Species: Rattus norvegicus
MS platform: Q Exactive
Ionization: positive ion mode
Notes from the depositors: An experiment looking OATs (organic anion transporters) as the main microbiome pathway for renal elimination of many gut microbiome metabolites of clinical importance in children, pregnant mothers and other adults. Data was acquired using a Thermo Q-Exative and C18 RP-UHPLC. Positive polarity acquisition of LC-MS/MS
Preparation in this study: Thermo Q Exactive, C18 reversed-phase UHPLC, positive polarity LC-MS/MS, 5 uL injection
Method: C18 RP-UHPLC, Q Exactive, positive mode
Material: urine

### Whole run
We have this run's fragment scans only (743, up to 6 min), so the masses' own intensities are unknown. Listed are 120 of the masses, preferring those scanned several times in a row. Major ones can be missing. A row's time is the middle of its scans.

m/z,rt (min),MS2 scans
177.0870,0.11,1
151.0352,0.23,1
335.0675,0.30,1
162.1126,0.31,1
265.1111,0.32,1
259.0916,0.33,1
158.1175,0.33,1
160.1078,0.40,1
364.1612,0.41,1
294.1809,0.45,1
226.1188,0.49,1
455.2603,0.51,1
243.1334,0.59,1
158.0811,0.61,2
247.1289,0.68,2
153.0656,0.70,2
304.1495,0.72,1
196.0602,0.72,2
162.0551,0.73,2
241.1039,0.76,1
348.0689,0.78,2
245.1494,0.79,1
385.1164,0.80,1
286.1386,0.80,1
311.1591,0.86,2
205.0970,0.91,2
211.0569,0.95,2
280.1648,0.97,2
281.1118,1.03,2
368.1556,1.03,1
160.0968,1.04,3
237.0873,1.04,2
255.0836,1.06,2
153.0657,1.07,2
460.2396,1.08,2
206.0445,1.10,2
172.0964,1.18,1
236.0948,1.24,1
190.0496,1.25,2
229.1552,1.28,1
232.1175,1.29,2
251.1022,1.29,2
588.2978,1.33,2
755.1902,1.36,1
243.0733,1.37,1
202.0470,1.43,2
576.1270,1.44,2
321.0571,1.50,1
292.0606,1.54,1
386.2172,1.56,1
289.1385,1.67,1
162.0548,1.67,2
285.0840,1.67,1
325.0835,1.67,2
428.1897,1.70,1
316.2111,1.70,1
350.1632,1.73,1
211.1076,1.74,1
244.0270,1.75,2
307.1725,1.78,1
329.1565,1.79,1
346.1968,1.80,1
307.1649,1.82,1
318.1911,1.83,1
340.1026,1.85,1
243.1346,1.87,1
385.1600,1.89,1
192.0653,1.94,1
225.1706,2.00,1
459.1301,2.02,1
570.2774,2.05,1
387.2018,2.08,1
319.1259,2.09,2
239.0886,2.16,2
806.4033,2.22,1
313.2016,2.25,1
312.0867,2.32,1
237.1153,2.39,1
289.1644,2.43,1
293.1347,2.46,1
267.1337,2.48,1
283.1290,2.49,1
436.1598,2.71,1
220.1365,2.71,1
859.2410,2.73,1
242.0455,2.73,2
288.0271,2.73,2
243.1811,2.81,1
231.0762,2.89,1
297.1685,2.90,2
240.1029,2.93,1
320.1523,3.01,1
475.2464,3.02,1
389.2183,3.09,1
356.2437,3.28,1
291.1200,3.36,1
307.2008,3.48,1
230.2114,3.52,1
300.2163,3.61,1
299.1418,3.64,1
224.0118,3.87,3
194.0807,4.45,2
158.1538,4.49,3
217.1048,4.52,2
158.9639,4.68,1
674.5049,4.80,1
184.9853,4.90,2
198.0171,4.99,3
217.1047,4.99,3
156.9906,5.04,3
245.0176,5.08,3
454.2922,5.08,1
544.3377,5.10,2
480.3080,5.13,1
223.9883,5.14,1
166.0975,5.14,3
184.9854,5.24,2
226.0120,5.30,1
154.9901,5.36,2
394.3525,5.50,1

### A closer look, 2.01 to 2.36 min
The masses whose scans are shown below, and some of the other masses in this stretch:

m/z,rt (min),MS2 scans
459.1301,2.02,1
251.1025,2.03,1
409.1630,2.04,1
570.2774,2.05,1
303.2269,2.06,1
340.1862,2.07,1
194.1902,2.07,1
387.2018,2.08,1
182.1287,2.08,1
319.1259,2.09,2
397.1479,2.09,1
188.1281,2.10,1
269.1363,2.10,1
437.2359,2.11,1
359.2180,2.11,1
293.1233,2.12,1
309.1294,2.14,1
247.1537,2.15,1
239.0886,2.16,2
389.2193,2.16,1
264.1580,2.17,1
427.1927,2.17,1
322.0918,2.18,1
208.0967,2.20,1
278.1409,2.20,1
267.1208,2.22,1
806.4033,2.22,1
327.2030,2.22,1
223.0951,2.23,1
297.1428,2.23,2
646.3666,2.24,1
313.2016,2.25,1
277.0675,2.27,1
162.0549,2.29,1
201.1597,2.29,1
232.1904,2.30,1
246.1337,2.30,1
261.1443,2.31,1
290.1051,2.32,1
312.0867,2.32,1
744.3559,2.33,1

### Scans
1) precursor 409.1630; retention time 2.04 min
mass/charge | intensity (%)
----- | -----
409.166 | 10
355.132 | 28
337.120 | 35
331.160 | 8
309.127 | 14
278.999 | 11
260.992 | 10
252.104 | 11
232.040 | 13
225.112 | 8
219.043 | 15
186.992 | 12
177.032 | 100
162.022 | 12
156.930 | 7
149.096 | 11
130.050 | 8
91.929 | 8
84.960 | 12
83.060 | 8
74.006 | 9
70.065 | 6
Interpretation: Losses from the precursor: 3 H2O to 355.132. By mass alone: 149.096 C10H13O+, 130.050 C5H8NO3+, 83.060 C4H7N2+, 70.065 C4H8N+. No formula scored well. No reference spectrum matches.

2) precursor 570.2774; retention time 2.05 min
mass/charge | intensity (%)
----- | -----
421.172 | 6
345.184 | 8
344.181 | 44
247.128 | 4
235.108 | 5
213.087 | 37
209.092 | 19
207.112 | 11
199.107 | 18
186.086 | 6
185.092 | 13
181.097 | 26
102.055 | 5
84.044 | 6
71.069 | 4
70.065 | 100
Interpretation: Tentative composition C25H40N5O10+. Estimated probability 0.59.
Fragment ions: 421.172 = C19H25N4O7+; 344.181 = C15H26N3O6+; 247.128 = C10H19N2O5+; 235.108 = C12H15N2O3+; 213.087 = C9H13N2O4+; 209.092 = C10H13N2O3+; 207.112 = C11H15N2O2+; 199.107 = C9H15N2O3+; 186.086 = C7H12N3O3+; 185.092 = C8H13N2O3+; 181.097 = C9H13N2O2+; 102.055 = C4H8NO2+; 84.044 = C4H6NO+; 70.065 = C4H8N+

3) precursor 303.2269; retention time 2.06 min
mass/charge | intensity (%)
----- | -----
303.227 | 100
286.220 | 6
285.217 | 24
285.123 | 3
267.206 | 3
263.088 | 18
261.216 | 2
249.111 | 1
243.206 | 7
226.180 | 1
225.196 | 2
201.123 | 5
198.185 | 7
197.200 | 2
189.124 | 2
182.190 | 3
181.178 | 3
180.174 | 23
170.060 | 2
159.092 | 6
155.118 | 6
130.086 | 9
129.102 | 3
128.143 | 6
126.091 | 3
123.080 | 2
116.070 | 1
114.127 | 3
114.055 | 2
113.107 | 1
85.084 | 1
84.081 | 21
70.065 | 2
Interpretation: Likely formula C15H30N2O4 ([M+H]+, ion C15H31N2O4+). Estimated probability 0.96. Class: Carboxylic acids and derivatives.
Fragment ions: 303.227 = C15H31N2O4+ precursor; 285.217 = C15H29N2O3+ (H2O lost); 267.206 = C15H27N2O2+ (2 H2O lost); 243.206 = C13H27N2O2+ (C2H4O2 lost); 226.180 = C13H24NO2+ (C2H7NO2 lost); 225.196 = C13H25N2O+ (C2H6O3 lost); 201.123 = C9H17N2O3+; 198.185 = C12H24NO+; 197.200 = C12H25N2+; 189.124 = C8H17N2O3+; 182.190 = C12H24N+; 180.174 = C12H22N+; 159.092 = C10H11N2+; 155.118 = C8H15N2O+; 130.086 = C6H12NO2+; 129.102 = C6H13N2O+; 128.143 = C8H18N+; 126.091 = C7H12NO+; 123.080 = C8H11O+; 116.070 = C5H10NO2+; 114.127 = C7H16N+; 114.055 = C5H8NO2+; 113.107 = C6H13N2+; 84.081 = C5H10N+; 70.065 = C4H8N+
Possible structures for C15H30N2O4 [M+H]+ (probability): CCCCCC(O)CNCCCCC(NC(C)=O)C(=O)O (in silico) (15%); other (85%)

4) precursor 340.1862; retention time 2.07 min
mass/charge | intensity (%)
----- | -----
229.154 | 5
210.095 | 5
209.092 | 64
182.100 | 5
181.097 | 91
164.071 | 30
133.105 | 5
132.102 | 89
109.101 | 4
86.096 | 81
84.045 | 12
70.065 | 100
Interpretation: Tentatively CCC(C)C(NC(=O)C1CCC(=O)N1)C(=O)N1CCCC1C(=O)O or a related isomer (C16H25N3O5, [M+H]+). Estimated probability 0.50.
Fragment ions: 229.154 = C11H21N2O3+; 209.092 = C10H13N2O3+; 181.097 = C9H13N2O2+; 164.071 = C9H10NO2+; 132.102 = C6H14NO2+; 109.101 = C8H13+; 86.096 = C5H12N+; 84.045 = C4H6NO+; 70.065 = C4H8N+
Possible structures for C16H25N3O5 [M+H]+ (probability): CCC(C)C(NC(=O)C1CCC(=O)N1)C(=O)N1CCCC1C(=O)O (6%); CC(C)CC(NC(=O)C1CCCN1C(=O)C1CCC(=O)N1)C(=O)O (in silico) (3%); CCC(C)C(NC(=O)C1CCCN1C(=O)C1CCC(=O)N1)C(=O)O (in silico) (3%); other (88%)

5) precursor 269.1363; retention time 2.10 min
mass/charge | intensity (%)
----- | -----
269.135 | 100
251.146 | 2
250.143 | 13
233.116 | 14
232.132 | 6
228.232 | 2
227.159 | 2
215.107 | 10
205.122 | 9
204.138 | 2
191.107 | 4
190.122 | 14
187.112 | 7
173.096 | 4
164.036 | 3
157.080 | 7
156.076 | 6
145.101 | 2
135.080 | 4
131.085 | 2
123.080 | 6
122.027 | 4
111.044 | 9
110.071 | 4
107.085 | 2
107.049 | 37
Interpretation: Composition C12H22NaO5+; not identified further. Another ion of the same compound would help confirm this.

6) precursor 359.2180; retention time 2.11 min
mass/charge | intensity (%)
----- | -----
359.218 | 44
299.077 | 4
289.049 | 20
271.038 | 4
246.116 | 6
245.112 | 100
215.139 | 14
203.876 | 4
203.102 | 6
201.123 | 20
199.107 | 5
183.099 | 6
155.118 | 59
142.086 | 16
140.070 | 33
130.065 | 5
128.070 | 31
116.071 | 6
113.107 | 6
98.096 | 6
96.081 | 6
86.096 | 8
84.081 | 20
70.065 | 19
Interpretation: Likely formula C17H30N2O6 ([M+H]+, ion C17H31N2O6+). Estimated probability 0.93. Class: Carboxylic acids and derivatives.
Fragment ions: 359.218 = C17H31N2O6+ precursor; 245.112 = C10H17N2O5+; 215.139 = C10H19N2O3+; 203.102 = C8H15N2O4+; 201.123 = C9H17N2O3+; 199.107 = C9H15N2O3+; 155.118 = C8H15N2O+; 142.086 = C7H12NO2+; 140.070 = C7H10NO2+; 130.065 = C9H8N+; 128.070 = C6H10NO2+; 116.071 = C5H10NO2+; 113.107 = C6H13N2+; 98.096 = C6H12N+; 96.081 = C6H10N+; 86.096 = C5H12N+; 84.081 = C5H10N+; 70.065 = C4H8N+

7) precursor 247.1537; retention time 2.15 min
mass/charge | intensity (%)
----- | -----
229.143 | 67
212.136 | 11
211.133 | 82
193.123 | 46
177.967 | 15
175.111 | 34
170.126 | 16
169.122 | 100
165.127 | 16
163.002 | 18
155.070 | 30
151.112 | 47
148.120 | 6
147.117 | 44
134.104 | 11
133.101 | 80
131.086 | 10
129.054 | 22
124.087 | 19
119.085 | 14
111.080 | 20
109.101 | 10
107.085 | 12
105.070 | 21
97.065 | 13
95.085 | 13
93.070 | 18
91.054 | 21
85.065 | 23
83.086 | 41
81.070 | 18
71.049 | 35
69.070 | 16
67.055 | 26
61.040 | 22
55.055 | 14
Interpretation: Likely formula C12H22O5 ([M+H]+, ion C12H23O5+). Estimated probability 0.93.
Fragment ions: 229.143 = C12H21O4+ (H2O lost); 211.133 = C12H19O3+ (2 H2O lost); 193.123 = C12H17O2+ (3 H2O lost); 175.111 = C12H15O+; 169.122 = C10H17O2+ (C2H6O3 lost); 165.127 = C11H17O+; 151.112 = C10H15O+; 147.117 = C11H15+; 133.101 = C10H13+; 131.086 = C10H11+; 129.054 = C6H9O3+; 119.085 = C9H11+; 111.080 = C7H11O+; 109.101 = C8H13+; 107.085 = C8H11+; 105.070 = C8H9+; 97.065 = C6H9O+; 95.085 = C7H11+; 93.070 = C7H9+; 91.054 = C7H7+; 85.065 = C5H9O+; 83.086 = C6H11+; 81.070 = C6H9+; 71.049 = C4H7O+; 69.070 = C5H9+; 67.055 = C5H7+; 55.055 = C4H7+

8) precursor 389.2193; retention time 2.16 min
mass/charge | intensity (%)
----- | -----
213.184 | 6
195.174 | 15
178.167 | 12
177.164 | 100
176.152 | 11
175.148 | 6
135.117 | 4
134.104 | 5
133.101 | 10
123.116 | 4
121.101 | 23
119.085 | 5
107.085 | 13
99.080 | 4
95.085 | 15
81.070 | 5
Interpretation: By mass alone: 133.101 C10H13+, 121.101 C9H13+, 107.085 C8H11+, 95.085 C7H11+, 81.070 C6H9+. No formula scored well. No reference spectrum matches.

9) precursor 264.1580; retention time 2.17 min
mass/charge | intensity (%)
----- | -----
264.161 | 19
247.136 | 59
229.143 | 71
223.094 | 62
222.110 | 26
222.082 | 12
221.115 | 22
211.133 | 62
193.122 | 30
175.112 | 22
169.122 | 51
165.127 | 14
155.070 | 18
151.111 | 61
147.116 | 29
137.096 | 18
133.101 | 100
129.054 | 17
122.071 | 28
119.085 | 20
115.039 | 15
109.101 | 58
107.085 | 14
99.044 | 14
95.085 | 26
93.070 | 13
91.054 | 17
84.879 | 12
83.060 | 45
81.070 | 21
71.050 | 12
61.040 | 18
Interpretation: Losses from the precursor: C3H6 to 222.110. By mass alone: 169.122 C10H17O2+, 165.127 C11H17O+, 155.070 C8H11O3+, 151.111 C10H15O+, 147.116 C11H15+, 137.096 C9H13O+, 133.101 C10H13+, 129.054 C6H9O3+, 119.085 C9H11+, 115.039 C5H7O3+, 109.101 C8H13+, 107.085 C8H11+, 99.044 C5H7O2+, 95.085 C7H11+, 93.070 C7H9+, 91.054 C7H7+, 83.060 C4H7N2+, 81.070 C6H9+. Possible markers: 91.054 (benzyl or tropylium). No formula scored well. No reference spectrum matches.

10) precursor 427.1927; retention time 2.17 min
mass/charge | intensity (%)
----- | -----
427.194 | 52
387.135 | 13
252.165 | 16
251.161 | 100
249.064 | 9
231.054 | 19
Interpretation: Likely formula C19H32O9 ([M+Na]+, ion C19H32NaO9+). Another ion of the same compound would help confirm this. Estimated probability 0.75.
Fragment ions: 427.194 = C19H32NaO9+ precursor; 251.161 = C13H24NaO3+

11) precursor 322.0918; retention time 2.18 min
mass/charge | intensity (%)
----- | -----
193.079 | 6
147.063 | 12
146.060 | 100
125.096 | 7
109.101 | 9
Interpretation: Likely formula C15H15NO7 ([M+H]+, ion C15H16NO7+). Estimated probability 0.94. Class: Organooxygen compounds.
Fragment ions: 146.060 = C9H8NO+
Possible structures for C15H15NO7 [M+H]+ (probability): 8-Hydroxyquinoline glucuronide, O=C(O)C1OC(Oc2cccc3cccnc23)C(O)C(O)C1O (10%); other (90%)

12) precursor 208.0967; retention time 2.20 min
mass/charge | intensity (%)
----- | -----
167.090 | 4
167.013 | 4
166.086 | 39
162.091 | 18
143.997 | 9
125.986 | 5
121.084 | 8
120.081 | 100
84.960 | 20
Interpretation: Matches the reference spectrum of N-acetylphenylalanine. Formula C11H13NO3, ion [M+H]+, structure CC(=O)NC(Cc1ccccc1)C(=O)O. Belongs to Organic acids and derivatives > Carboxylic acids and derivatives.
Fragment ions: 166.086 = C9H12NO2+ (C2H2O lost); 162.091 = C10H12NO+ (CH2O2 lost); 120.081 = C8H10N+ phenylalanine immonium

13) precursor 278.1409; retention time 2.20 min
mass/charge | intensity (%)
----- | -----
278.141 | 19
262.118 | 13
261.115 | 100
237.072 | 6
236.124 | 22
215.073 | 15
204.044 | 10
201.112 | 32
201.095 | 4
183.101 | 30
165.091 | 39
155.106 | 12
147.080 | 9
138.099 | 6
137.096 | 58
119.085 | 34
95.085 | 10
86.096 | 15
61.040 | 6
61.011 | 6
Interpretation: Likely formula C12H20O4S ([M+NH4]+, ion C12H24NO4S+). Estimated probability 0.94.
Fragment ions: 278.141 = C12H24NO4S+ precursor; 261.115 = C12H21O4S+ (NH3 lost); 215.073 = C10H15O3S+; 201.112 = C10H17O4+ (C2H7NS lost); 201.095 = C10H17O2S+ (C2H7NO2 lost); 183.101 = C10H15O3+; 165.091 = C10H13O2+; 155.106 = C9H15O2+; 147.080 = C10H11O+; 137.096 = C9H13O+; 119.085 = C9H11+; 95.085 = C7H11+; 61.011 = C2H5S+

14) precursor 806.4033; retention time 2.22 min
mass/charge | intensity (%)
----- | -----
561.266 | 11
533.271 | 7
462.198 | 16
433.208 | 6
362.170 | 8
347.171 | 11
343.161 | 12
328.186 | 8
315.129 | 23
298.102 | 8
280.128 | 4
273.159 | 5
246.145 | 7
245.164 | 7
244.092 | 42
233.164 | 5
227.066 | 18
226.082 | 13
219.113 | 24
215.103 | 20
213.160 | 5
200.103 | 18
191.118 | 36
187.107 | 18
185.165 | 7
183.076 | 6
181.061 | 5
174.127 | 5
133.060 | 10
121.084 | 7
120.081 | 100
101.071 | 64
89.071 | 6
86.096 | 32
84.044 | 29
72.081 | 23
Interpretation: Tentative composition C36H56N9O12+. Estimated probability 0.57.
Fragment ions: 362.170 = C18H24N3O5+; 328.186 = C15H26N3O5+; 280.128 = C13H18N3O4+; 273.159 = C16H21N2O2+; 246.145 = C10H20N3O4+; 245.164 = C15H21N2O+; 244.092 = C9H14N3O5+; 233.164 = C14H21N2O+; 227.066 = C9H11N2O5+; 226.082 = C9H12N3O4+; 219.113 = C12H15N2O2+; 215.103 = C9H15N2O4+; 213.160 = C11H21N2O2+; 200.103 = C8H14N3O3+; 191.118 = C11H15N2O+; 187.107 = C8H15N2O3+; 185.165 = C10H21N2O+; 183.076 = C8H11N2O3+; 181.061 = C8H9N2O3+; 174.127 = C12H16N+; 133.060 = C4H9N2O3+; 120.081 = C8H10N+; 101.071 = C4H9N2O+; 89.071 = C3H9N2O+; 86.096 = C5H12N+; 84.044 = C4H6NO+; 72.081 = C4H10N+

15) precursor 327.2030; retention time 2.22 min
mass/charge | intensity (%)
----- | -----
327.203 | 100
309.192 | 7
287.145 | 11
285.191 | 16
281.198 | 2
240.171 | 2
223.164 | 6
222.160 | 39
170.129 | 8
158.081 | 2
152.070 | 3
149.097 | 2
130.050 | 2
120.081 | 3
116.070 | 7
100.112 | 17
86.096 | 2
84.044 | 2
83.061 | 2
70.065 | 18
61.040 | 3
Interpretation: Likely formula C15H26N4O4 ([M+H]+, ion C15H27N4O4+). Estimated probability 0.91. Class: Carboxylic acids and derivatives.
Fragment ions: 327.203 = C15H27N4O4+ precursor; 309.192 = C15H25N4O3+ (H2O lost); 281.198 = C14H25N4O2+ (CH2O2 lost); 240.171 = C12H22N3O2+ (C3H5NO2 lost); 222.160 = C12H20N3O+; 170.129 = C8H16N3O+; 158.081 = C7H12NO3+; 152.070 = C8H10NO2+; 149.097 = C10H13O+; 130.050 = C5H8NO3+; 120.081 = C8H10N+; 116.070 = C5H10NO2+; 100.112 = C6H14N+; 86.096 = C5H12N+; 84.044 = C4H6NO+; 83.061 = C4H7N2+; 70.065 = C4H8N+

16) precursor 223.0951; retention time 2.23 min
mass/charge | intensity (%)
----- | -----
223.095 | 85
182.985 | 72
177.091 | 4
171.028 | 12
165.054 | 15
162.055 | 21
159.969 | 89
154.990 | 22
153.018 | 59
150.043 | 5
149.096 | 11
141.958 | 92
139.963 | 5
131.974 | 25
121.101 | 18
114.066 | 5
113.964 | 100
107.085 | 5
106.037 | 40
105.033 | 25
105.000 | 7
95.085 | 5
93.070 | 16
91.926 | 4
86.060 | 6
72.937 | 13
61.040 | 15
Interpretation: Losses from the precursor: C2H2O3 to 149.096. By mass alone: 149.096 C10H13O+, 121.101 C9H13+, 107.085 C8H11+, 95.085 C7H11+, 93.070 C7H9+, 86.060 C4H8NO+. No formula scored well. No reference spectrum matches.

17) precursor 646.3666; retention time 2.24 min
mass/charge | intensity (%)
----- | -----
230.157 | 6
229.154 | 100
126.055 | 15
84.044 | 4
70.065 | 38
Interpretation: By mass alone: 126.055 C6H8NO2+, 70.065 C4H8N+. Possible markers: 70.065 (proline immonium). No formula scored well. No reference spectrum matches.

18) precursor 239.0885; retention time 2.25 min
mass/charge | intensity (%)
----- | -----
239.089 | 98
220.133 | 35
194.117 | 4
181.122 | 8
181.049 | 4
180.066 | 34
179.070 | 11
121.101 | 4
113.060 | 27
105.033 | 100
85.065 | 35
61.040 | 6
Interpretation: Tentative composition C10H16NaO5+. Another ion of the same compound would help confirm this. Estimated probability 0.72.
Fragment ions: 239.089 = C10H16NaO5+ precursor; 179.070 = C10H11O3+; 121.101 = C9H13+; 113.060 = C6H9O2+; 105.033 = C7H5O+; 85.065 = C5H9O+

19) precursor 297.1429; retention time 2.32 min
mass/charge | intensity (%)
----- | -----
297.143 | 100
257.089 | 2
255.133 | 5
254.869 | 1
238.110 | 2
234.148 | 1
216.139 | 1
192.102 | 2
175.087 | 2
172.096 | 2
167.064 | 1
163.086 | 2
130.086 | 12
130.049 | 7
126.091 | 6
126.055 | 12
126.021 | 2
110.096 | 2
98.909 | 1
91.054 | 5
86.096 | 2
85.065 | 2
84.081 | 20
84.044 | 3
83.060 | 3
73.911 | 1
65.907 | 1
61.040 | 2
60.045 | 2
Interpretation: Likely formula C14H20N2O5 ([M+H]+, ion C14H21N2O5+). Estimated probability 0.92. Class: Carboxylic acids and derivatives.
Fragment ions: 297.143 = C14H21N2O5+ precursor; 255.133 = C12H19N2O4+ (C2H2O lost); 192.102 = C11H14NO2+; 175.087 = C10H11N2O+; 172.096 = C8H14NO3+; 163.086 = C9H11N2O+; 130.086 = C6H12NO2+; 130.049 = C5H8NO3+; 126.091 = C7H12NO+; 126.055 = C6H8NO2+; 110.096 = C7H12N+; 91.054 = C7H7+; 86.096 = C5H12N+; 85.065 = C5H9O+; 84.081 = C5H10N+; 84.044 = C4H6NO+; 83.060 = C4H7N2+; 60.045 = C2H6NO+
Possible structures (probability): CC(=O)NC(CCCCn1ccc(=O)c(O)c1C)C(=O)O as [M+H]+ (in silico) (7%); CC(=O)NC(CCCC[n+]1cc(O)cc(CO)c1)C(=O)O as [M]+ (6%); CC(=O)NC(CCCCn1cc(O)c(=O)cc1C)C(=O)O as [M+H]+ (in silico) (5%); other (82%)

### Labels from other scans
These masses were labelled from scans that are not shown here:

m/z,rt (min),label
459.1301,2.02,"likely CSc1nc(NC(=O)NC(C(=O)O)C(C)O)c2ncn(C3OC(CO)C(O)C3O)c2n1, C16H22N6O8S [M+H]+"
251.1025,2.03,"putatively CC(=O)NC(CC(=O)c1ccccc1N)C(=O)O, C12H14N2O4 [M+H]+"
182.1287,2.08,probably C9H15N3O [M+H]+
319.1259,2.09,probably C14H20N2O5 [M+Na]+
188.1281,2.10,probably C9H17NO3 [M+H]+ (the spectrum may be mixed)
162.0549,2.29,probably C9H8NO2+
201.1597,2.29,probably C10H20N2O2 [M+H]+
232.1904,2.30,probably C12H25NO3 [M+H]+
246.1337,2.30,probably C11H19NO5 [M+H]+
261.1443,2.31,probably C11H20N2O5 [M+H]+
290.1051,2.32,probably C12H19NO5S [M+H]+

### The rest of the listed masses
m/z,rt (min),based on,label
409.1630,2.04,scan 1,unassigned
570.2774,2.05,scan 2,tentatively C25H40N5O10+
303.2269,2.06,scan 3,probably C15H30N2O4 [M+H]+
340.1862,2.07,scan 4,"tentatively CCC(C)C(NC(=O)C1CCC(=O)N1)C(=O)N1CCCC1C(=O)O or an isomer, C16H25N3O5 [M+H]+"
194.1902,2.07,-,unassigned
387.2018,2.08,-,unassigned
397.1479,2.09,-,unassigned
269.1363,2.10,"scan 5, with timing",probably [M+Na]+ of the molecule that gives 247.1537 (C12H22O5)
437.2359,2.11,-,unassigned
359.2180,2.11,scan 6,probably C17H30N2O6 [M+H]+
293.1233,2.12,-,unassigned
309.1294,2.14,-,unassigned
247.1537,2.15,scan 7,probably C12H22O5 [M+H]+
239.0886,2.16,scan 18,tentatively C10H16NaO5+
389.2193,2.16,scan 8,unassigned
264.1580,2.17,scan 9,unassigned
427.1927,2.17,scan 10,probably C19H32O9 [M+Na]+
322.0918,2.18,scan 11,probably C15H15NO7 [M+H]+
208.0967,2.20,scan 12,"putatively N-acetylphenylalanine, C11H13NO3 [M+H]+"
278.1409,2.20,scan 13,probably C12H20O4S [M+NH4]+
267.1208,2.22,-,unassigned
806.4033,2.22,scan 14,tentatively C36H56N9O12+
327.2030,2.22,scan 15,probably C15H26N4O4 [M+H]+
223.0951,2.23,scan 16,unassigned
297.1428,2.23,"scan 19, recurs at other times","probably C14H20N2O5 [M+H]+ (perhaps background, or a peak's tail)"
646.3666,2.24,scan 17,unassigned
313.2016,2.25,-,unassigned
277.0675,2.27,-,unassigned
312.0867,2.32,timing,probably [M+Na]+ of the molecule that gives 290.1051 (C12H19NO5S)
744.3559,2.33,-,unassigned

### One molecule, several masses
- At 2.15 min, 2 masses probably come from one molecule, C12H22O5: 247.1537 [M+H]+ and 269.1363 [M+Na]+.
- At 2.32 min, 2 masses probably come from one molecule, C12H19NO5S: 290.1051 [M+H]+ and 312.0867 [M+Na]+.